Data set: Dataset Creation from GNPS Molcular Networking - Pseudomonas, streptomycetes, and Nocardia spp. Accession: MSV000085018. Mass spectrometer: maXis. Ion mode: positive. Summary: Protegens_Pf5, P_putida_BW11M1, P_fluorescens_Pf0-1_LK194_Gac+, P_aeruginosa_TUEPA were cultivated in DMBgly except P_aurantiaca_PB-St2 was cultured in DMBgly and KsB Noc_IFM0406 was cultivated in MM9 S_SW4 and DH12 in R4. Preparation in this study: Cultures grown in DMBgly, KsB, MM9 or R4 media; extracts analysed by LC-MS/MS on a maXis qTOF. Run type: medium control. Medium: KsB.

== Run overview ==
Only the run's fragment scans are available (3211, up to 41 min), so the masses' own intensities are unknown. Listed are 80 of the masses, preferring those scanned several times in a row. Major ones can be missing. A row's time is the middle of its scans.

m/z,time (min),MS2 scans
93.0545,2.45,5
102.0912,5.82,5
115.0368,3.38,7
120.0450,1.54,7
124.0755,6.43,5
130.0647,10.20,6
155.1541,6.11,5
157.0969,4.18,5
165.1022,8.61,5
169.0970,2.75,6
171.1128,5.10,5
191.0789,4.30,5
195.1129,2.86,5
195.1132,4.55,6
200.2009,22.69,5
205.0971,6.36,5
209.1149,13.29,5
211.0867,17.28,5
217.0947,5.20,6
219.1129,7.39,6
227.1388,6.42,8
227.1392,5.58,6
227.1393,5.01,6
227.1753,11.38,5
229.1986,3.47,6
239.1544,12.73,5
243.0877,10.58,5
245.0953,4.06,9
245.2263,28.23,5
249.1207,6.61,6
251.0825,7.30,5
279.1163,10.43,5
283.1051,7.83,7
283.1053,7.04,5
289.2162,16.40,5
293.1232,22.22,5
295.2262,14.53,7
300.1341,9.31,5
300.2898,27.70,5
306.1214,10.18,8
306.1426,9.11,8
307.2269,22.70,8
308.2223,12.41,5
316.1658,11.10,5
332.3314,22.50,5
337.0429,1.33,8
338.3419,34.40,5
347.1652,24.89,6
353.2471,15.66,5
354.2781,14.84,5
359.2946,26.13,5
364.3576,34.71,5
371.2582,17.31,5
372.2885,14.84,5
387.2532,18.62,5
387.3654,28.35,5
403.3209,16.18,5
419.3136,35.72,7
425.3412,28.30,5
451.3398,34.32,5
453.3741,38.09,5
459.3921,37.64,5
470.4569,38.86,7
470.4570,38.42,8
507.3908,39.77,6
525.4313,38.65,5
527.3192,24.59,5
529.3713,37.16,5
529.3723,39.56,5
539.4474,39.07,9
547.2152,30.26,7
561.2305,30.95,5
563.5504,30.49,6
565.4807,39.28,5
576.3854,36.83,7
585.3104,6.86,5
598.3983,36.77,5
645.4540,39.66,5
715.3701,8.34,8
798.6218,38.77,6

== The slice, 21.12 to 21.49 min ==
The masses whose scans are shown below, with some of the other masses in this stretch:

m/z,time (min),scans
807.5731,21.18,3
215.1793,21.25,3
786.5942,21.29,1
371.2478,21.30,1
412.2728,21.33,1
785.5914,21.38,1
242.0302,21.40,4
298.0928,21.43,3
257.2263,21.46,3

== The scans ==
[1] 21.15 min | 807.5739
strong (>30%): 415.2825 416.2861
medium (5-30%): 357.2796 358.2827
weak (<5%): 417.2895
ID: Composition C48H80NaO8+; not identified further. Likely class: Steroids and steroid derivatives.
Annotated peaks: 415.2825 = C24H40NaO4+; 357.2796 = C24H37O2+

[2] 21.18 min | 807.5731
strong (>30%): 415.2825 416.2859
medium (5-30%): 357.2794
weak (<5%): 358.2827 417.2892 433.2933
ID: Composition C48H80NaO8+; not identified further. Likely class: Steroids and steroid derivatives.
Annotated peaks: 415.2825 = C24H40NaO4+; 357.2794 = C24H37O2+

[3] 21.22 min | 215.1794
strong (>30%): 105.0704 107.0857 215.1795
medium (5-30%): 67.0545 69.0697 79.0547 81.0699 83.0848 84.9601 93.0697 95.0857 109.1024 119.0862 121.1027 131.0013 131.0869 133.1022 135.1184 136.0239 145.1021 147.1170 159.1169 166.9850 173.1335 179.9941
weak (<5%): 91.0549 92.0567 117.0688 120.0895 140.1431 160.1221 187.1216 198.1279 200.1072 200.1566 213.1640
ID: Composition C16H23+; not identified further.
Annotated peaks: 215.1795 = C16H23+ (precursor); 173.1335 = C13H17+; 159.1169 = C12H15+; 147.1170 = C11H15+; 145.1021 = C11H13+; 133.1022 = C10H13+; 119.0862 = C9H11+; 109.1024 = C8H13+; 107.0857 = C8H11+; 105.0704 = C8H9+; 95.0857 = C7H11+; 93.0697 = C7H9+; 91.0549 = C7H7+; 83.0848 = C6H11+; 81.0699 = C6H9+; 79.0547 = C6H7+; 69.0697 = C5H9+; 67.0545 = C5H7+

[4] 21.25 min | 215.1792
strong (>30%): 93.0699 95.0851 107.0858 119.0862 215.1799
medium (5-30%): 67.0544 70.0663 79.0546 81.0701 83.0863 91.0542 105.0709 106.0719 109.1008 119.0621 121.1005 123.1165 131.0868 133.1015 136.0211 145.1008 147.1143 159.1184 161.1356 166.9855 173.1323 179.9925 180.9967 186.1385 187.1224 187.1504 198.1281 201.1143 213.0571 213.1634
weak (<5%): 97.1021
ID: Precursor loses C3H6 to 173.1323. Fragments with one fitting formula: 173.1323 C13H17+, 145.1008 C11H13+, 133.1015 C10H13+, 123.1165 C9H15+, 119.0862 C9H11+, 109.1008 C8H13+, 107.0858 C8H11+, 105.0709 C8H9+, 97.1021 C7H13+, 95.0851 C7H11+, 93.0699 C7H9+, 91.0542 C7H7+, 83.0863 C6H11+, 81.0701 C6H9+, 79.0546 C6H7+, 67.0544 C5H7+. Commonly read as 91.0542 (benzyl or tropylium), though other structures fit.

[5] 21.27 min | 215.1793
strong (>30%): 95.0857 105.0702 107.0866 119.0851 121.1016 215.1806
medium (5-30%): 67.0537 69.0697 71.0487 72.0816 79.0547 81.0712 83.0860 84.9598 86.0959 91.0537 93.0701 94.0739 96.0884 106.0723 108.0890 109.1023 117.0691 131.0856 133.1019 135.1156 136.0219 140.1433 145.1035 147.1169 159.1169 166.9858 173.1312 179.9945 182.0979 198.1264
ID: Precursor loses C4H8 to 159.1169, C5H8 to 147.1169. Fragments with one fitting formula: 159.1169 C12H15+, 147.1169 C11H15+, 133.1019 C10H13+, 131.0856 C10H11+, 121.1016 C9H13+, 119.0851 C9H11+, 105.0702 C8H9+, 95.0857 C7H11+, 93.0701 C7H9+, 91.0537 C7H7+, 83.0860 C6H11+, 79.0547 C6H7+, 69.0697 C5H9+, 67.0537 C5H7+. Commonly read as 91.0537 (benzyl or tropylium), though other structures fit.

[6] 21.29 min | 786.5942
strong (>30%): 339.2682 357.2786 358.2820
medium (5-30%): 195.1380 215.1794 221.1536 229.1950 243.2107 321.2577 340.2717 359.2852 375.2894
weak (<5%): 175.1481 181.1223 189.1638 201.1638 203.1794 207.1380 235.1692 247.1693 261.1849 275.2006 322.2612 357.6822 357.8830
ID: Composition C48H81O8+; not identified further. What was isolated is the M+1 isotope of that ion.

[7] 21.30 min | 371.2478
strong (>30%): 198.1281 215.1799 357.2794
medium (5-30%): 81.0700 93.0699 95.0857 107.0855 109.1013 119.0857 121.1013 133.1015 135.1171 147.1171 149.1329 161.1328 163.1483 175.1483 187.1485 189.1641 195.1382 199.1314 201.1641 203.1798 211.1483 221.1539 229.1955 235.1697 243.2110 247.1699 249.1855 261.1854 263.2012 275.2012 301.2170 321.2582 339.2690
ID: Fragments with one fitting formula: 163.1483 C12H19+, 161.1328 C12H17+, 149.1329 C11H17+, 147.1171 C11H15+, 135.1171 C10H15+, 133.1015 C10H13+, 121.1013 C9H13+, 119.0857 C9H11+, 109.1013 C8H13+, 107.0855 C8H11+, 95.0857 C7H11+, 93.0699 C7H9+, 81.0700 C6H9+.

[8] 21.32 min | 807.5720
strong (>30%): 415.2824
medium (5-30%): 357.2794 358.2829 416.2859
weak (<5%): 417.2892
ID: Composition C48H80NaO8+; not identified further. Likely class: Steroids and steroid derivatives.
Annotated peaks: 415.2824 = C24H40NaO4+; 357.2794 = C24H37O2+

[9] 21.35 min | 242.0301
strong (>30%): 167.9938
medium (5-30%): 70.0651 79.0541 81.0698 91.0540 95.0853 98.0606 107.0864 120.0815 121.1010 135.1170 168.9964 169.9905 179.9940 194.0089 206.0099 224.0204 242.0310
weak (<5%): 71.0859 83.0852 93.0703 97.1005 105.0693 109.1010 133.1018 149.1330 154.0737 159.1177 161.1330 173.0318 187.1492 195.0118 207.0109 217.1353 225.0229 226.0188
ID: Ion C10H12NO2S2+, likely [M+H]+ of C10H11NO2S2; structure open. A better scan would help confirm this.
Annotated peaks: 242.0310 = C10H12NO2S2+ (precursor); 224.0204 = C10H10NOS2+; 206.0099 = C10H8NS2+; 194.0089 = C9H8NS2+; 179.9940 = C8H6NS2+; 167.9938 = C7H6NS2+; 120.0815 = C8H10N+; 107.0864 = C8H11+; 98.0606 = C5H8NO+; 95.0853 = C7H11+; 93.0703 = C7H9+; 91.0540 = C7H7+; 81.0698 = C6H9+; 79.0541 = C6H7+; 70.0651 = C4H8N+
Structure candidates for C10H11NO2S2 [M+H]+, most likely first: 26% 3-(1,3-benzothiazol-2-ylsulfanyl)propane-1,2-diol, OCC(O)CSc1nc2ccccc2s1; 74% none of these

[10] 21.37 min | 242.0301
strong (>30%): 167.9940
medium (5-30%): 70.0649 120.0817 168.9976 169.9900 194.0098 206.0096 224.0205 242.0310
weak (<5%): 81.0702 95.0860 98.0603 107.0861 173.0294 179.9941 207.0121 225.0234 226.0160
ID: [M+H]+ of C10H11NO2S2; best candidate, uncertain: 3-(1,3-benzothiazol-2-ylsulfanyl)propane-1,2-diol, OCC(O)CSc1nc2ccccc2s1. Likely class: Benzothiazoles.
Annotated peaks: 242.0310 = C10H12NO2S2+ (precursor); 224.0205 = C10H10NOS2+; 206.0096 = C10H8NS2+; 194.0098 = C9H8NS2+; 179.9941 = C8H6NS2+; 167.9940 = C7H6NS2+; 120.0817 = C8H10N+; 95.0860 = C7H11+; 70.0649 = C4H8N+
Structure candidates for C10H11NO2S2 [M+H]+, most likely first: 66% 3-(1,3-benzothiazol-2-ylsulfanyl)propane-1,2-diol, OCC(O)CSc1nc2ccccc2s1; 34% none of these

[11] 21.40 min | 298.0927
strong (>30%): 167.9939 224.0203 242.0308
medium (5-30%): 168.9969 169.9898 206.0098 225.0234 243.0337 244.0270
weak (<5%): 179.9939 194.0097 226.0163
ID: Precursor loses C4H8 to 242.0308. Tentative formulas, best first: C13H16NO7+, score 0.71. If right, neutral C13H15NO7, [M+H]+. Under C13H16NO7+: fragments: 242.0308 C9H8NO7+, 224.0203 C9H6NO6+.

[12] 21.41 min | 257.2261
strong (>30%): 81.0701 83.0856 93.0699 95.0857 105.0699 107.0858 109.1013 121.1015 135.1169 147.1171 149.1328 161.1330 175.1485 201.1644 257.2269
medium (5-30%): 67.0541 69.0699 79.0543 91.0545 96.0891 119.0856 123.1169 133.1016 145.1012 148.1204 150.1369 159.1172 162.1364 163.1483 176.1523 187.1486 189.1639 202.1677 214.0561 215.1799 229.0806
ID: Composition C19H29+; not identified further. Likely class: Steroids and steroid derivatives.
Annotated peaks: 257.2269 = C19H29+ (precursor); 215.1799 = C16H23+; 201.1644 = C15H21+; 189.1639 = C14H21+; 187.1486 = C14H19+; 175.1485 = C13H19+; 163.1483 = C12H19+; 161.1330 = C12H17+; 159.1172 = C12H15+; 149.1328 = C11H17+; 147.1171 = C11H15+; 145.1012 = C11H13+; 135.1169 = C10H15+; 133.1016 = C10H13+; 123.1169 = C9H15+; 121.1015 = C9H13+; 119.0856 = C9H11+; 109.1013 = C8H13+; 107.0858 = C8H11+; 105.0699 = C8H9+; 95.0857 = C7H11+; 93.0699 = C7H9+; 91.0545 = C7H7+; 83.0856 = C6H11+; 81.0701 = C6H9+; 79.0543 = C6H7+; 69.0699 = C5H9+; 67.0541 = C5H7+
Structure candidates, most likely first: 8% Androstane-3,17-diol, CC12CCC3C(CCC4CC(O)CCC43C)C1CCC2O as [M+H-2H2O]+; 8% CC12CCCC1C1CC=C3CC(O)CCC3(C)C1CC2 as [M+H-H2O]+; 8% CC12CCCC=C1CCC1C2CCC2(C)C(O)CCC12 as [M+H-H2O]+; 76% none of these

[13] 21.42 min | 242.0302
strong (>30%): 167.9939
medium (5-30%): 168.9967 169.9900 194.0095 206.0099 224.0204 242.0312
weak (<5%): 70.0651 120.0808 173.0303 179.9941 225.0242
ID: [M+H]+ of C10H11NO2S2; best candidate, uncertain: 3-(1,3-benzothiazol-2-ylsulfanyl)propane-1,2-diol, OCC(O)CSc1nc2ccccc2s1. Likely class: Benzothiazoles.
Annotated peaks: 242.0312 = C10H12NO2S2+ (precursor); 224.0204 = C10H10NOS2+; 206.0099 = C10H8NS2+; 194.0095 = C9H8NS2+; 167.9939 = C7H6NS2+
Structure candidates for C10H11NO2S2 [M+H]+, most likely first: 68% 3-(1,3-benzothiazol-2-ylsulfanyl)propane-1,2-diol, OCC(O)CSc1nc2ccccc2s1; 32% none of these

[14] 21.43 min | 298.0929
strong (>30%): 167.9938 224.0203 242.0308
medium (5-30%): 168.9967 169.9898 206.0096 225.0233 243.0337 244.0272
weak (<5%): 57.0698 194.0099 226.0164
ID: Precursor loses C4H8 to 242.0308. Tentative formulas, best first: C14H20NO2S2+, score 0.25.

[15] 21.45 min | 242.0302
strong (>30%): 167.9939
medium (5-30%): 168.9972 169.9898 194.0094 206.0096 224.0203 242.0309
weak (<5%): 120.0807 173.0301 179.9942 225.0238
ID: [M+H]+ of C10H11NO2S2; best candidate, uncertain: 3-(1,3-benzothiazol-2-ylsulfanyl)propane-1,2-diol, OCC(O)CSc1nc2ccccc2s1. Likely class: Benzothiazoles.
Annotated peaks: 242.0309 = C10H12NO2S2+ (precursor); 224.0203 = C10H10NOS2+; 206.0096 = C10H8NS2+; 194.0094 = C9H8NS2+; 179.9942 = C8H6NS2+; 167.9939 = C7H6NS2+
Structure candidates for C10H11NO2S2 [M+H]+, most likely first: 68% 3-(1,3-benzothiazol-2-ylsulfanyl)propane-1,2-diol, OCC(O)CSc1nc2ccccc2s1; 32% none of these

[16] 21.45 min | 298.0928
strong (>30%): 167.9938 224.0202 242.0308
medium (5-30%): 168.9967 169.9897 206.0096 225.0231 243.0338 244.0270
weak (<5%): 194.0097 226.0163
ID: Precursor loses C4H8 to 242.0308. Tentative formulas, best first: C13H16NO7+, score 0.55. Under C13H16NO7+: assigned product ions: 242.0308 C9H8NO7+, 224.0202 C9H6NO6+.

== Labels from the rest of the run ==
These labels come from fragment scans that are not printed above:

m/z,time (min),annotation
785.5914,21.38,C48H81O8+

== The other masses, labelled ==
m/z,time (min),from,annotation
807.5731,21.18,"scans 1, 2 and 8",C48H80NaO8+
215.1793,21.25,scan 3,C16H23+
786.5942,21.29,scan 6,perhaps an isotope peak of C48H81O8+
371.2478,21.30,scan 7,no label
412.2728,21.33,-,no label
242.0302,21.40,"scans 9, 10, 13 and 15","tentatively 3-(1,3-benzothiazol-2-ylsulfanyl)propane-1,2-diol, C10H11NO2S2 [M+H]+, usually a lab contaminant"
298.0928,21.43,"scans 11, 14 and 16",no label
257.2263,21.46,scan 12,C19H29+